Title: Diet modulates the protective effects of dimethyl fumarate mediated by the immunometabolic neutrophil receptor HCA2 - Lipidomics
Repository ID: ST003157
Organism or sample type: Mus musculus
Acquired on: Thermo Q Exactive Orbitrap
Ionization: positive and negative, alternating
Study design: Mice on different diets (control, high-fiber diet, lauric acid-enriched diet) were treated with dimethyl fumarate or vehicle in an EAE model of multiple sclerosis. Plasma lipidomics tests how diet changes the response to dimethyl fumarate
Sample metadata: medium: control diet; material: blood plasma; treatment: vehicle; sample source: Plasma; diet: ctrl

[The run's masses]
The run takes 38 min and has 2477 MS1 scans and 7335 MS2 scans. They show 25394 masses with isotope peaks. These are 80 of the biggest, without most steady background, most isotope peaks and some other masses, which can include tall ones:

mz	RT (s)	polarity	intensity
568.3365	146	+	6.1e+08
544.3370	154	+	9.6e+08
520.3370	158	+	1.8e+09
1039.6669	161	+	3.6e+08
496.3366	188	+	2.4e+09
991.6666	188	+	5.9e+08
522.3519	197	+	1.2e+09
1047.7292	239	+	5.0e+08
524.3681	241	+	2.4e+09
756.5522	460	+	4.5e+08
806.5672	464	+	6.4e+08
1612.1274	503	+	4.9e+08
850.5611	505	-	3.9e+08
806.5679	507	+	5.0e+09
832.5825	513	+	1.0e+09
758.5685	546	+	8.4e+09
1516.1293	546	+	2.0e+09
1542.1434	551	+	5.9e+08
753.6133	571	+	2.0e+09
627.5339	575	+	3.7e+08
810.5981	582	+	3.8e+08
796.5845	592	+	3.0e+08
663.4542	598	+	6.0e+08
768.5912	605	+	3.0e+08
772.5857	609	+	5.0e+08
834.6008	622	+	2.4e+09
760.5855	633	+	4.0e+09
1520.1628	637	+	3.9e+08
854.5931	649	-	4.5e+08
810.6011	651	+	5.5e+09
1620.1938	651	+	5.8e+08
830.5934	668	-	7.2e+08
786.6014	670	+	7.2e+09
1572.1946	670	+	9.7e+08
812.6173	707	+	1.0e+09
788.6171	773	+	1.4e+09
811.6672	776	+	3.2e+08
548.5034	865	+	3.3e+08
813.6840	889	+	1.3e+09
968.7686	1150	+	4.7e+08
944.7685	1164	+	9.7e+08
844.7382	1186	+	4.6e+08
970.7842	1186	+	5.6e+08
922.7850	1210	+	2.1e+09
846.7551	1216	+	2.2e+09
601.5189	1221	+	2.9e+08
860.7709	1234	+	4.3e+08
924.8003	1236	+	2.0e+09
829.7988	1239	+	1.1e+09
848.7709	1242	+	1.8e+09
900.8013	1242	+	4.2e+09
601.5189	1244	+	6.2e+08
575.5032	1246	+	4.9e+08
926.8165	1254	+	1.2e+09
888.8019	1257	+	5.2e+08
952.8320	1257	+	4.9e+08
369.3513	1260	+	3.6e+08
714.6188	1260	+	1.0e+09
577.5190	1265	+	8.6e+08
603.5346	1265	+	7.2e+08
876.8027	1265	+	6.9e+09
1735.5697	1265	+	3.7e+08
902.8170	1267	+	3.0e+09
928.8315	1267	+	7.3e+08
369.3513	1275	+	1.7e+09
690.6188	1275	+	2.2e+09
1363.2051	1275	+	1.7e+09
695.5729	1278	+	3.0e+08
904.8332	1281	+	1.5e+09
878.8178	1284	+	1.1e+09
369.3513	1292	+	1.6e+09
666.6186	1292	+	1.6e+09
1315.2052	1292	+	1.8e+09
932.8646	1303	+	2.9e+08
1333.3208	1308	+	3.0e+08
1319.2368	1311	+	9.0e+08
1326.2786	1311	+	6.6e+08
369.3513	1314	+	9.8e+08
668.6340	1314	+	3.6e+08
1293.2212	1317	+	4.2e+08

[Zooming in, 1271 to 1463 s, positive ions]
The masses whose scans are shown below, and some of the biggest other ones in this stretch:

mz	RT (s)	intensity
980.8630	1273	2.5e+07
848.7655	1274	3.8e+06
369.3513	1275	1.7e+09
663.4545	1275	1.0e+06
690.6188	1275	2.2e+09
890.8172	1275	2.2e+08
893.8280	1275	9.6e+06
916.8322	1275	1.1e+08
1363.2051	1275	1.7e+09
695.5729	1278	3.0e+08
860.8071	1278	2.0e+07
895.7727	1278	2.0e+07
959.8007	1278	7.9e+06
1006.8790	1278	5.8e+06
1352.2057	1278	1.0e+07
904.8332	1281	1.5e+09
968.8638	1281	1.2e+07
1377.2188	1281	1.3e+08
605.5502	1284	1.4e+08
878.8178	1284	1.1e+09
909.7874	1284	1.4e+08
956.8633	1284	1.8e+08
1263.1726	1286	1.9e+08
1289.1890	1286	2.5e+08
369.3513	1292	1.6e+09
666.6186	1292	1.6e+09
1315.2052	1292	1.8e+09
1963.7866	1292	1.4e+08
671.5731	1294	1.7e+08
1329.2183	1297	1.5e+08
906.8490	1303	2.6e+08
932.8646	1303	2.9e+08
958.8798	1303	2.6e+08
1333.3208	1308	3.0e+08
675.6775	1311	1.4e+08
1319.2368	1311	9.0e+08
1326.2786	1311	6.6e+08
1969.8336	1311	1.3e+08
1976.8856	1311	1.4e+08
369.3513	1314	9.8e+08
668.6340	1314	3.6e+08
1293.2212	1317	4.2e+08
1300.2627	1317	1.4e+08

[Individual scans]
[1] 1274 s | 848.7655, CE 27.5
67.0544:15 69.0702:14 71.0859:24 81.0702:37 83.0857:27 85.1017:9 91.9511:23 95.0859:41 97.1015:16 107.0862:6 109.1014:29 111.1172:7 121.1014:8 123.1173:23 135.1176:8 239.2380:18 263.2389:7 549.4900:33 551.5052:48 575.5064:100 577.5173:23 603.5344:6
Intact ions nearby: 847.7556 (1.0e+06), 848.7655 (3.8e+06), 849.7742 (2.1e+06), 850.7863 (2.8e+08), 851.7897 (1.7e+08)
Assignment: Likely formula C53H98O6 ([M+NH4]+, ion C53H102NO6+). (p = 0.96). Likely class: Glycerolipids.
Assigned peaks: m/z 67.0544 C5H7+; m/z 69.0702 C5H9+; m/z 71.0859 C5H11+; m/z 81.0702 C6H9+; m/z 83.0857 C6H11+; m/z 85.1017 C6H13+; m/z 95.0859 C7H11+; m/z 97.1015 C7H13+; m/z 107.0862 C8H11+; m/z 109.1014 C8H13+; m/z 111.1172 C8H15+; m/z 121.1014 C9H13+; m/z 123.1173 C9H15+; m/z 135.1176 C10H15+; m/z 239.2380 C16H31O+; m/z 263.2389 C18H31O+; m/z 549.4900 C35H65O4+; m/z 551.5052 C35H67O4+; m/z 575.5064 C37H67O4+; m/z 577.5173 C37H69O4+; m/z 603.5344 C39H71O4+

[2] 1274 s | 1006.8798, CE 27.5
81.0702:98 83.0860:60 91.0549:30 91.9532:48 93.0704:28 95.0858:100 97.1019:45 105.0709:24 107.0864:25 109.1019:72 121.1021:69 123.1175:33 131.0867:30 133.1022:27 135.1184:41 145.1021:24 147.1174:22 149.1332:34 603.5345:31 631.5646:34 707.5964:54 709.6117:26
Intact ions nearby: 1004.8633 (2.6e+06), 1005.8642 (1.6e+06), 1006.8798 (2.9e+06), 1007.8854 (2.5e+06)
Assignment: [M+NH4]+ of TG 62:7, C65H112O6 (rule-based lipid annotation). Only the total of carbons and double bonds is known.
Assigned peaks: m/z 81.0702 C6H9+; m/z 83.0860 C6H11+; m/z 91.0549 C7H7+; m/z 93.0704 C7H9+; m/z 95.0858 C7H11+; m/z 97.1019 C7H13+; m/z 105.0709 C8H9+; m/z 107.0864 C8H11+; m/z 109.1019 C8H13+; m/z 121.1021 C9H13+; m/z 123.1175 C9H15+; m/z 131.0867 C10H11+; m/z 133.1022 C10H13+; m/z 135.1184 C10H15+; m/z 145.1021 C11H13+; m/z 147.1174 C11H15+; m/z 149.1332 C11H17+; m/z 603.5345 C39H71O4+; m/z 631.5646 C41H75O4+; m/z 707.5964 C47H79O4+; m/z 709.6117 C47H81O4+

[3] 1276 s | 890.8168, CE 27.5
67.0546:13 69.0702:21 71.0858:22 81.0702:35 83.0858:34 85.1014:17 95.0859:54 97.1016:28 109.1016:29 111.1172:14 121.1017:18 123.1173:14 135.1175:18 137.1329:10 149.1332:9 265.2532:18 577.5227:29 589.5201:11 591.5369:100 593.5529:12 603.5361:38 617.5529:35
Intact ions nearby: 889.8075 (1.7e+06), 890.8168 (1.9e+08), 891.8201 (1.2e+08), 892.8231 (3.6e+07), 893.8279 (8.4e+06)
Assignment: Level 3: TG 53:2 | C56H104O6 | [M+NH4]+.
Assigned peaks: m/z 67.0546 C5H7+; m/z 69.0702 C5H9+; m/z 71.0858 C5H11+; m/z 81.0702 C6H9+; m/z 83.0858 C6H11+; m/z 85.1014 C6H13+; m/z 95.0859 C7H11+; m/z 97.1016 C7H13+; m/z 109.1016 C8H13+; m/z 111.1172 C8H15+; m/z 121.1017 C9H13+; m/z 123.1173 C9H15+; m/z 135.1175 C10H15+; m/z 137.1329 C10H17+; m/z 149.1332 C11H17+; m/z 265.2532 C18H33O+; m/z 577.5227 C37H69O4+; m/z 589.5201 C38H69O4+; m/z 591.5369 C38H71O4+; m/z 593.5529 C38H73O4+; m/z 603.5361 C39H71O4+; m/z 617.5529 C40H73O4+

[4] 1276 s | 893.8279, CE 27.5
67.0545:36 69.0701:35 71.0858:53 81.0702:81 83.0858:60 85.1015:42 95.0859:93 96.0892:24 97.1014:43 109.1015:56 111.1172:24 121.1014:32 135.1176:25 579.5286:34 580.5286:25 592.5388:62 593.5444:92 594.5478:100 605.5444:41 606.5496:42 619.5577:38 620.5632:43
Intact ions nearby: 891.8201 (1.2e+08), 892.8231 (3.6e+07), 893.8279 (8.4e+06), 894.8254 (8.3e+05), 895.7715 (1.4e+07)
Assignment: The ion is C55H109N2O6+. This ion alone may not settle the call. (p = 0.97).
Assigned peaks: m/z 67.0545 C5H7+; m/z 69.0701 C5H9+; m/z 71.0858 C5H11+; m/z 81.0702 C6H9+; m/z 83.0858 C6H11+; m/z 85.1015 C6H13+; m/z 95.0859 C7H11+; m/z 97.1014 C7H13+; m/z 109.1015 C8H13+; m/z 111.1172 C8H15+; m/z 121.1014 C9H13+; m/z 135.1176 C10H15+; m/z 580.5286 C36H70NO4+; m/z 594.5478 C37H72NO4+; m/z 605.5444 C34H73N2O6+; m/z 606.5496 C38H72NO4+; m/z 619.5577 C39H73NO4+•; m/z 620.5632 C39H74NO4+

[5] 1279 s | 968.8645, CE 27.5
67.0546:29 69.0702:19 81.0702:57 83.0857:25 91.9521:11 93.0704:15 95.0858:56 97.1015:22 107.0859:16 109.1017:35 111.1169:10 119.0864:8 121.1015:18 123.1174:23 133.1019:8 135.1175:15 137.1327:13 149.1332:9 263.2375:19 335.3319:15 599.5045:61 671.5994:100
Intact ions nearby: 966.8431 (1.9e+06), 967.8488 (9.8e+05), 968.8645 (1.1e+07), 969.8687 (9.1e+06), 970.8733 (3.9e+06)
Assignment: triacylglycerol; TG 59:5; C62H110O6; [M+NH4]+.
Assigned peaks: m/z 67.0546 C5H7+; m/z 69.0702 C5H9+; m/z 81.0702 C6H9+; m/z 83.0857 C6H11+; m/z 93.0704 C7H9+; m/z 95.0858 C7H11+; m/z 97.1015 C7H13+; m/z 107.0859 C8H11+; m/z 109.1017 C8H13+; m/z 111.1169 C8H15+; m/z 119.0864 C9H11+; m/z 121.1015 C9H13+; m/z 123.1174 C9H15+; m/z 133.1019 C10H13+; m/z 135.1175 C10H15+; m/z 137.1327 C10H17+; m/z 149.1332 C11H17+; m/z 263.2375 C18H31O+; m/z 335.3319 C23H43O+; m/z 599.5045 C39H67O4+; m/z 671.5994 C44H79O4+

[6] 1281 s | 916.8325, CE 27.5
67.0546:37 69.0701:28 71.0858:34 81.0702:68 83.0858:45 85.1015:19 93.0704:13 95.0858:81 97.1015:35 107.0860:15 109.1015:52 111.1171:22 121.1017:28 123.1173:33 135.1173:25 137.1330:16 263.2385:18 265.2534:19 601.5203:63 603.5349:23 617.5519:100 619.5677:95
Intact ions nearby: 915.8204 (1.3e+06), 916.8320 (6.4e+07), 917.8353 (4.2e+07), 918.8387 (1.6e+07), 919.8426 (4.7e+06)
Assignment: Lipid: TG 55:3 (C58H106O6, [M+NH4]+).
Assigned peaks: m/z 67.0546 C5H7+; m/z 69.0701 C5H9+; m/z 71.0858 C5H11+; m/z 81.0702 C6H9+; m/z 83.0858 C6H11+; m/z 85.1015 C6H13+; m/z 93.0704 C7H9+; m/z 95.0858 C7H11+; m/z 97.1015 C7H13+; m/z 107.0860 C8H11+; m/z 109.1015 C8H13+; m/z 111.1171 C8H15+; m/z 121.1017 C9H13+; m/z 123.1173 C9H15+; m/z 135.1173 C10H15+; m/z 137.1330 C10H17+; m/z 263.2385 C18H31O+; m/z 265.2534 C18H33O+; m/z 601.5203 C39H69O4+; m/z 603.5349 C39H71O4+; m/z 617.5519 C40H73O4+; m/z 619.5677 C40H75O4+

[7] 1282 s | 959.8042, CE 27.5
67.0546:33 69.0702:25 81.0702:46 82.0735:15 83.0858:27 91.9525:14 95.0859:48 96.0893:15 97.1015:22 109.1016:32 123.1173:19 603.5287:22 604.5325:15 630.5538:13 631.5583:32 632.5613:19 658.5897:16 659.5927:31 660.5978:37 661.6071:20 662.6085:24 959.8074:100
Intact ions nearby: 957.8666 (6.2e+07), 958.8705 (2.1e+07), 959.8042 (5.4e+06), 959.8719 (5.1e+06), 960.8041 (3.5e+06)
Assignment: Ion formula probably C61H108NaO6+.
Assigned peaks: m/z 67.0546 C5H7+; m/z 69.0702 C5H9+; m/z 81.0702 C6H9+; m/z 83.0858 C6H11+; m/z 95.0859 C7H11+; m/z 97.1015 C7H13+; m/z 109.1016 C8H13+; m/z 123.1173 C9H15+; m/z 659.5927 C41H80NaO4+; m/z 959.8074 C61H108NaO6+ (precursor)

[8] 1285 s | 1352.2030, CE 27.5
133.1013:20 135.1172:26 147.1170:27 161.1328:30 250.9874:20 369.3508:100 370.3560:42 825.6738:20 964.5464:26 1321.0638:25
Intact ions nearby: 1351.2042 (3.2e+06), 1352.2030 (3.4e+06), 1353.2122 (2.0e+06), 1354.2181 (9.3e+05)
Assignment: By mass alone: 161.1328 C12H17+, 147.1170 C11H15+, 135.1172 C10H15+, 133.1013 C10H13+.

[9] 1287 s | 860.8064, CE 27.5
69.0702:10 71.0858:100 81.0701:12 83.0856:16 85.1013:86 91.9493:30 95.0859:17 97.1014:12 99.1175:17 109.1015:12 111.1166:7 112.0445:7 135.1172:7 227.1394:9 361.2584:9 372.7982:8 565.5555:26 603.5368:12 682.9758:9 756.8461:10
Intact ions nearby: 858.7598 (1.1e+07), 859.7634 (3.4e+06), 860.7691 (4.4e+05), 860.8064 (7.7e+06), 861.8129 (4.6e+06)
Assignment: The ion is C55H106NO5+. This ion alone may not settle the call. (p = 0.93).
Assigned peaks: m/z 69.0702 C5H9+; m/z 71.0858 C5H11+; m/z 81.0701 C6H9+; m/z 83.0856 C6H11+; m/z 85.1013 C6H13+; m/z 95.0859 C7H11+; m/z 97.1014 C7H13+; m/z 99.1175 C7H15+; m/z 109.1015 C8H13+; m/z 111.1166 C8H15+; m/z 135.1172 C10H15+; m/z 565.5555 C37H73O3+; m/z 603.5368 C39H71O4+

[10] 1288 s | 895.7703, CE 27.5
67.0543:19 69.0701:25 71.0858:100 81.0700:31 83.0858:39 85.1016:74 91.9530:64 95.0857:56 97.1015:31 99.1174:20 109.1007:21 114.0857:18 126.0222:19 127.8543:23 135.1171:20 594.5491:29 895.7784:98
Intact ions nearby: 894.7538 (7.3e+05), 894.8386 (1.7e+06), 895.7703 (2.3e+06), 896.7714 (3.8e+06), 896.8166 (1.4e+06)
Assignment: Appears at about the same time as scan 3, and the two masses fit one molecule, C56H104O6, as [M+NH4]+ there and [M+Na]+ here. From this scan alone: By mass alone: 135.1171 C10H15+, 99.1174 C7H15+, 97.1015 C7H13+, 95.0857 C7H11+, 85.1016 C6H13+, 83.0858 C6H11+, 81.0700 C6H9+, 71.0858 C5H11+, 69.0701 C5H9+, 67.0543 C5H7+.

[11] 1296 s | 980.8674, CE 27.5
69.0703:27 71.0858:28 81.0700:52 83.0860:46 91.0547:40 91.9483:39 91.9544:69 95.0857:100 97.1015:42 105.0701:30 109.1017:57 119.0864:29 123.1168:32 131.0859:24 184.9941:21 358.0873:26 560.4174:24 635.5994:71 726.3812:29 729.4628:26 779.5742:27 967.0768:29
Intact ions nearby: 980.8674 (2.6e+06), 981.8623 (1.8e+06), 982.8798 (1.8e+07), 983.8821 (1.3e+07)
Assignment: Ion formula probably C63H114NO6+.
Assigned peaks: m/z 69.0703 C5H9+; m/z 71.0858 C5H11+; m/z 81.0700 C6H9+; m/z 83.0860 C6H11+; m/z 91.0547 C7H7+; m/z 95.0857 C7H11+; m/z 97.1015 C7H13+; m/z 105.0701 C8H9+; m/z 109.1017 C8H13+; m/z 119.0864 C9H11+; m/z 123.1168 C9H15+; m/z 131.0859 C10H11+; m/z 635.5994 C41H79O4+

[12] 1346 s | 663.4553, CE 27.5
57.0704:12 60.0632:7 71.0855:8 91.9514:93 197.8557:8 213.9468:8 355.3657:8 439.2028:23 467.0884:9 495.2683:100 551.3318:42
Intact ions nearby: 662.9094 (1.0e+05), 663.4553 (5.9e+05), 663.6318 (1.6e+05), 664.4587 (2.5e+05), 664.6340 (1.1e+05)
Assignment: [M+H]+ of C42H63O4P, probably Tris(2,4-di-tert-butylphenyl)phosphate, CC(C)(C)c1ccc(OP(=O)(Oc2ccc(C(C)(C)C)cc2C(C)(C)C)Oc2ccc(C(C)(C)C)cc2C(C)(C)C)c(C(C)(C)C)c1. (p = 0.75).
Assigned peaks: m/z 57.0704 C4H9+ (*C(C)(C)C); m/z 71.0855 C5H11+; m/z 439.2028 C26H32O4P+; m/z 495.2683 C30H40O4P+; m/z 551.3318 C34H48O4P+
Possible structures for C42H63O4P [M+H]+ (probability): 0.75 Tris(2,4-di-tert-butylphenyl)phosphate, CC(C)(C)c1ccc(OP(=O)(Oc2ccc(C(C)(C)C)cc2C(C)(C)C)Oc2ccc(C(C)(C)C)cc2C(C)(C)C)c(C(C)(C)C)c1; 0.04 tris(3,5-ditert-butylphenyl) phosphate, CC(C)(C)c1cc(OP(=O)(Oc2cc(C(C)(C)C)cc(C(C)(C)C)c2)Oc2cc(C(C)(C)C)cc(C(C)(C)C)c2)cc(C(C)(C)C)c1; 0.21 something else

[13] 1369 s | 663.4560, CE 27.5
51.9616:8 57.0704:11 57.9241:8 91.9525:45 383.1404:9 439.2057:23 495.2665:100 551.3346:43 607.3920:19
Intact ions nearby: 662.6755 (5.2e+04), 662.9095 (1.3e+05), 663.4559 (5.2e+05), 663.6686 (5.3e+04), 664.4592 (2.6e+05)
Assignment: [M+H]+ of C42H63O4P; probably Tris(2,4-di-tert-butylphenyl)phosphate, CC(C)(C)c1ccc(OP(=O)(Oc2ccc(C(C)(C)C)cc2C(C)(C)C)Oc2ccc(C(C)(C)C)cc2C(C)(C)C)c(C(C)(C)C)c1 or a near isomer. (p = 0.72). Likely class: Organic phosphoric acids and derivatives.
Assigned peaks: m/z 57.0704 C4H9+; m/z 383.1404 C22H24O4P+; m/z 439.2057 C26H32O4P+; m/z 495.2665 C30H40O4P+; m/z 551.3346 C34H48O4P+; m/z 607.3920 C38H56O4P+ loss of C4H8
Possible structures for C42H63O4P [M+H]+ (probability): 0.38 Tris(2,4-di-tert-butylphenyl)phosphate, CC(C)(C)c1ccc(OP(=O)(Oc2ccc(C(C)(C)C)cc2C(C)(C)C)Oc2ccc(C(C)(C)C)cc2C(C)(C)C)c(C(C)(C)C)c1; 0.04 tris(3,5-ditert-butylphenyl) phosphate, CC(C)(C)c1cc(OP(=O)(Oc2cc(C(C)(C)C)cc(C(C)(C)C)c2)Oc2cc(C(C)(C)C)cc(C(C)(C)C)c2)cc(C(C)(C)C)c1; 0.58 something else

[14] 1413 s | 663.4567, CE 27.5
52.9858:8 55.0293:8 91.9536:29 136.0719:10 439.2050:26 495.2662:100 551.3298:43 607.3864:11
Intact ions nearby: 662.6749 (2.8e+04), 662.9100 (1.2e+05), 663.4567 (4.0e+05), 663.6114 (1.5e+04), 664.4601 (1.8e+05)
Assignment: [M+H]+ of C42H63O4P; probably Tris(2,4-di-tert-butylphenyl)phosphate, CC(C)(C)c1ccc(OP(=O)(Oc2ccc(C(C)(C)C)cc2C(C)(C)C)Oc2ccc(C(C)(C)C)cc2C(C)(C)C)c(C(C)(C)C)c1 or a near isomer. (p = 0.73). Likely class: Organic phosphoric acids and derivatives.
Assigned peaks: m/z 439.2050 C26H32O4P+; m/z 495.2662 C30H40O4P+; m/z 551.3298 C34H48O4P+
Possible structures for C42H63O4P [M+H]+ (probability): 0.39 Tris(2,4-di-tert-butylphenyl)phosphate, CC(C)(C)c1ccc(OP(=O)(Oc2ccc(C(C)(C)C)cc2C(C)(C)C)Oc2ccc(C(C)(C)C)cc2C(C)(C)C)c(C(C)(C)C)c1; 0.04 tris(3,5-ditert-butylphenyl) phosphate, CC(C)(C)c1cc(OP(=O)(Oc2cc(C(C)(C)C)cc(C(C)(C)C)c2)Oc2cc(C(C)(C)C)cc(C(C)(C)C)c2)cc(C(C)(C)C)c1; 0.57 something else

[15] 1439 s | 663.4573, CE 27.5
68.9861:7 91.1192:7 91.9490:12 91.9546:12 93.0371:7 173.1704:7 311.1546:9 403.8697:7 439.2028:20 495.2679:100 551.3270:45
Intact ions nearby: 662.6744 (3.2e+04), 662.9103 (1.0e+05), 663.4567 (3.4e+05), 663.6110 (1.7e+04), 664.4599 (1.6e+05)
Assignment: [M+H]+ of C42H63O4P, probably Tris(2,4-di-tert-butylphenyl)phosphate, CC(C)(C)c1ccc(OP(=O)(Oc2ccc(C(C)(C)C)cc2C(C)(C)C)Oc2ccc(C(C)(C)C)cc2C(C)(C)C)c(C(C)(C)C)c1. (p = 0.74).
Assigned peaks: m/z 439.2028 C26H32O4P+; m/z 495.2679 C30H40O4P+; m/z 551.3270 C34H48O4P+
Possible structures for C42H63O4P [M+H]+ (probability): 0.74 Tris(2,4-di-tert-butylphenyl)phosphate, CC(C)(C)c1ccc(OP(=O)(Oc2ccc(C(C)(C)C)cc2C(C)(C)C)Oc2ccc(C(C)(C)C)cc2C(C)(C)C)c(C(C)(C)C)c1; 0.04 tris(3,5-ditert-butylphenyl) phosphate, CC(C)(C)c1cc(OP(=O)(Oc2cc(C(C)(C)C)cc(C(C)(C)C)c2)Oc2cc(C(C)(C)C)cc(C(C)(C)C)c2)cc(C(C)(C)C)c1; 0.22 something else

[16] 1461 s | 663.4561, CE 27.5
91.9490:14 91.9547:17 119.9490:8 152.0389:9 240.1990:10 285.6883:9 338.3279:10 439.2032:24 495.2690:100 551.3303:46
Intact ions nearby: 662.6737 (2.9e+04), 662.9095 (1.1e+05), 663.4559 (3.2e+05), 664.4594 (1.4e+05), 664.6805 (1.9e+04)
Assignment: Tentatively Tris(2,4-di-tert-butylphenyl)phosphate, CC(C)(C)c1ccc(OP(=O)(Oc2ccc(C(C)(C)C)cc2C(C)(C)C)Oc2ccc(C(C)(C)C)cc2C(C)(C)C)c(C(C)(C)C)c1 (C42H63O4P, [M+H]+). (p = 0.67).
Assigned peaks: m/z 439.2032 C26H32O4P+; m/z 495.2690 C30H40O4P+; m/z 551.3303 C34H48O4P+
Possible structures for C42H63O4P [M+H]+ (probability): 0.67 Tris(2,4-di-tert-butylphenyl)phosphate, CC(C)(C)c1ccc(OP(=O)(Oc2ccc(C(C)(C)C)cc2C(C)(C)C)Oc2ccc(C(C)(C)C)cc2C(C)(C)C)c(C(C)(C)C)c1; 0.07 tris(3,5-ditert-butylphenyl) phosphate, CC(C)(C)c1cc(OP(=O)(Oc2cc(C(C)(C)C)cc(C(C)(C)C)c2)Oc2cc(C(C)(C)C)cc(C(C)(C)C)c2)cc(C(C)(C)C)c1; 0.26 something else

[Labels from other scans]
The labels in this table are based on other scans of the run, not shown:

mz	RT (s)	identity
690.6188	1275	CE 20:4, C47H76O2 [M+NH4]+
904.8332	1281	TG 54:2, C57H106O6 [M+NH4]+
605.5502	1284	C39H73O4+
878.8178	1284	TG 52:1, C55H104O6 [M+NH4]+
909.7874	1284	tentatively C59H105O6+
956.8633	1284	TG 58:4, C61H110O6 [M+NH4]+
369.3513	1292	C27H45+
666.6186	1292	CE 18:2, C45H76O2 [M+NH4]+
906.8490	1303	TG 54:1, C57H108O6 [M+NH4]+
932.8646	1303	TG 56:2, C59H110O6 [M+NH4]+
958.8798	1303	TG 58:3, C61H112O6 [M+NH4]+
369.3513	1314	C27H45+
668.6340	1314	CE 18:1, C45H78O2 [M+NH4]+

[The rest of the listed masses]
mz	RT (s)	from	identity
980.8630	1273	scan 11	tentatively C63H114NO6+
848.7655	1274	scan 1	probably C53H98O6 [M+NH4]+
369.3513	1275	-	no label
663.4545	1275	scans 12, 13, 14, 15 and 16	likely Tris(2,4-di-tert-butylphenyl)phosphate, C42H63O4P [M+H]+, usually a lab contaminant
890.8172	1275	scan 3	TG 53:2, C56H104O6 [M+NH4]+
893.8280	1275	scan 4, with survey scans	probably an isotope peak of 890.8172, and not the ion that its scan alone suggests
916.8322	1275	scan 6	TG 55:3, C58H106O6 [M+NH4]+
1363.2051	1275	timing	probably [2M+NH4]+ of the molecule that gives 690.6188 (CE 20:4)
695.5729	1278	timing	probably [M+Na]+ of the molecule that gives 690.6188 (CE 20:4)
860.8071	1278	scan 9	probably C55H106NO5+
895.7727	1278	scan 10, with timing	probably [M+Na]+ of the molecule that gives 890.8172 (TG 53:2)
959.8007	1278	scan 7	tentatively C61H108NaO6+
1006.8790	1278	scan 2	TG 62:7, C65H112O6 [M+NH4]+
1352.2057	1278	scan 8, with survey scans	probably an isotope peak of 1351.2039
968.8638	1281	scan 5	TG 59:5, C62H110O6 [M+NH4]+
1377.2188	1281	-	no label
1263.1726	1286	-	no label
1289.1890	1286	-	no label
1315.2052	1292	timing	probably [2M+NH4]+ of the molecule that gives 666.6186 (CE 18:2)
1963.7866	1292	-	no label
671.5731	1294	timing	probably [M+Na]+ of the molecule that gives 666.6186 (CE 18:2)
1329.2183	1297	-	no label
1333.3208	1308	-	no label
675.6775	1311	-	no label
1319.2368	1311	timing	probably [2M+NH4]+ of the molecule that gives 668.6340 (CE 18:1)
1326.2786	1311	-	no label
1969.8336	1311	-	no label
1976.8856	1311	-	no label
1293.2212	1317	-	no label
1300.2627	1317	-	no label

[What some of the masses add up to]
- At 1275 s, 2 masses probably come from one molecule, TG 53:2 (C56H104O6): 890.8172 [M+NH4]+ and 895.7727 [M+Na]+.
- At 1275 s, 3 masses probably come from one molecule, CE 20:4 (C47H76O2): 690.6188 [M+NH4]+, 695.5729 [M+Na]+ and 1363.2051 [2M+NH4]+.
- At 1292 s, 3 masses probably come from one molecule, CE 18:2 (C45H76O2): 666.6186 [M+NH4]+, 671.5731 [M+Na]+ and 1315.2052 [2M+NH4]+.
- At 1314 s, 2 masses probably come from one molecule, CE 18:1 (C45H78O2): 668.6340 [M+NH4]+ and 1319.2368 [2M+NH4]+.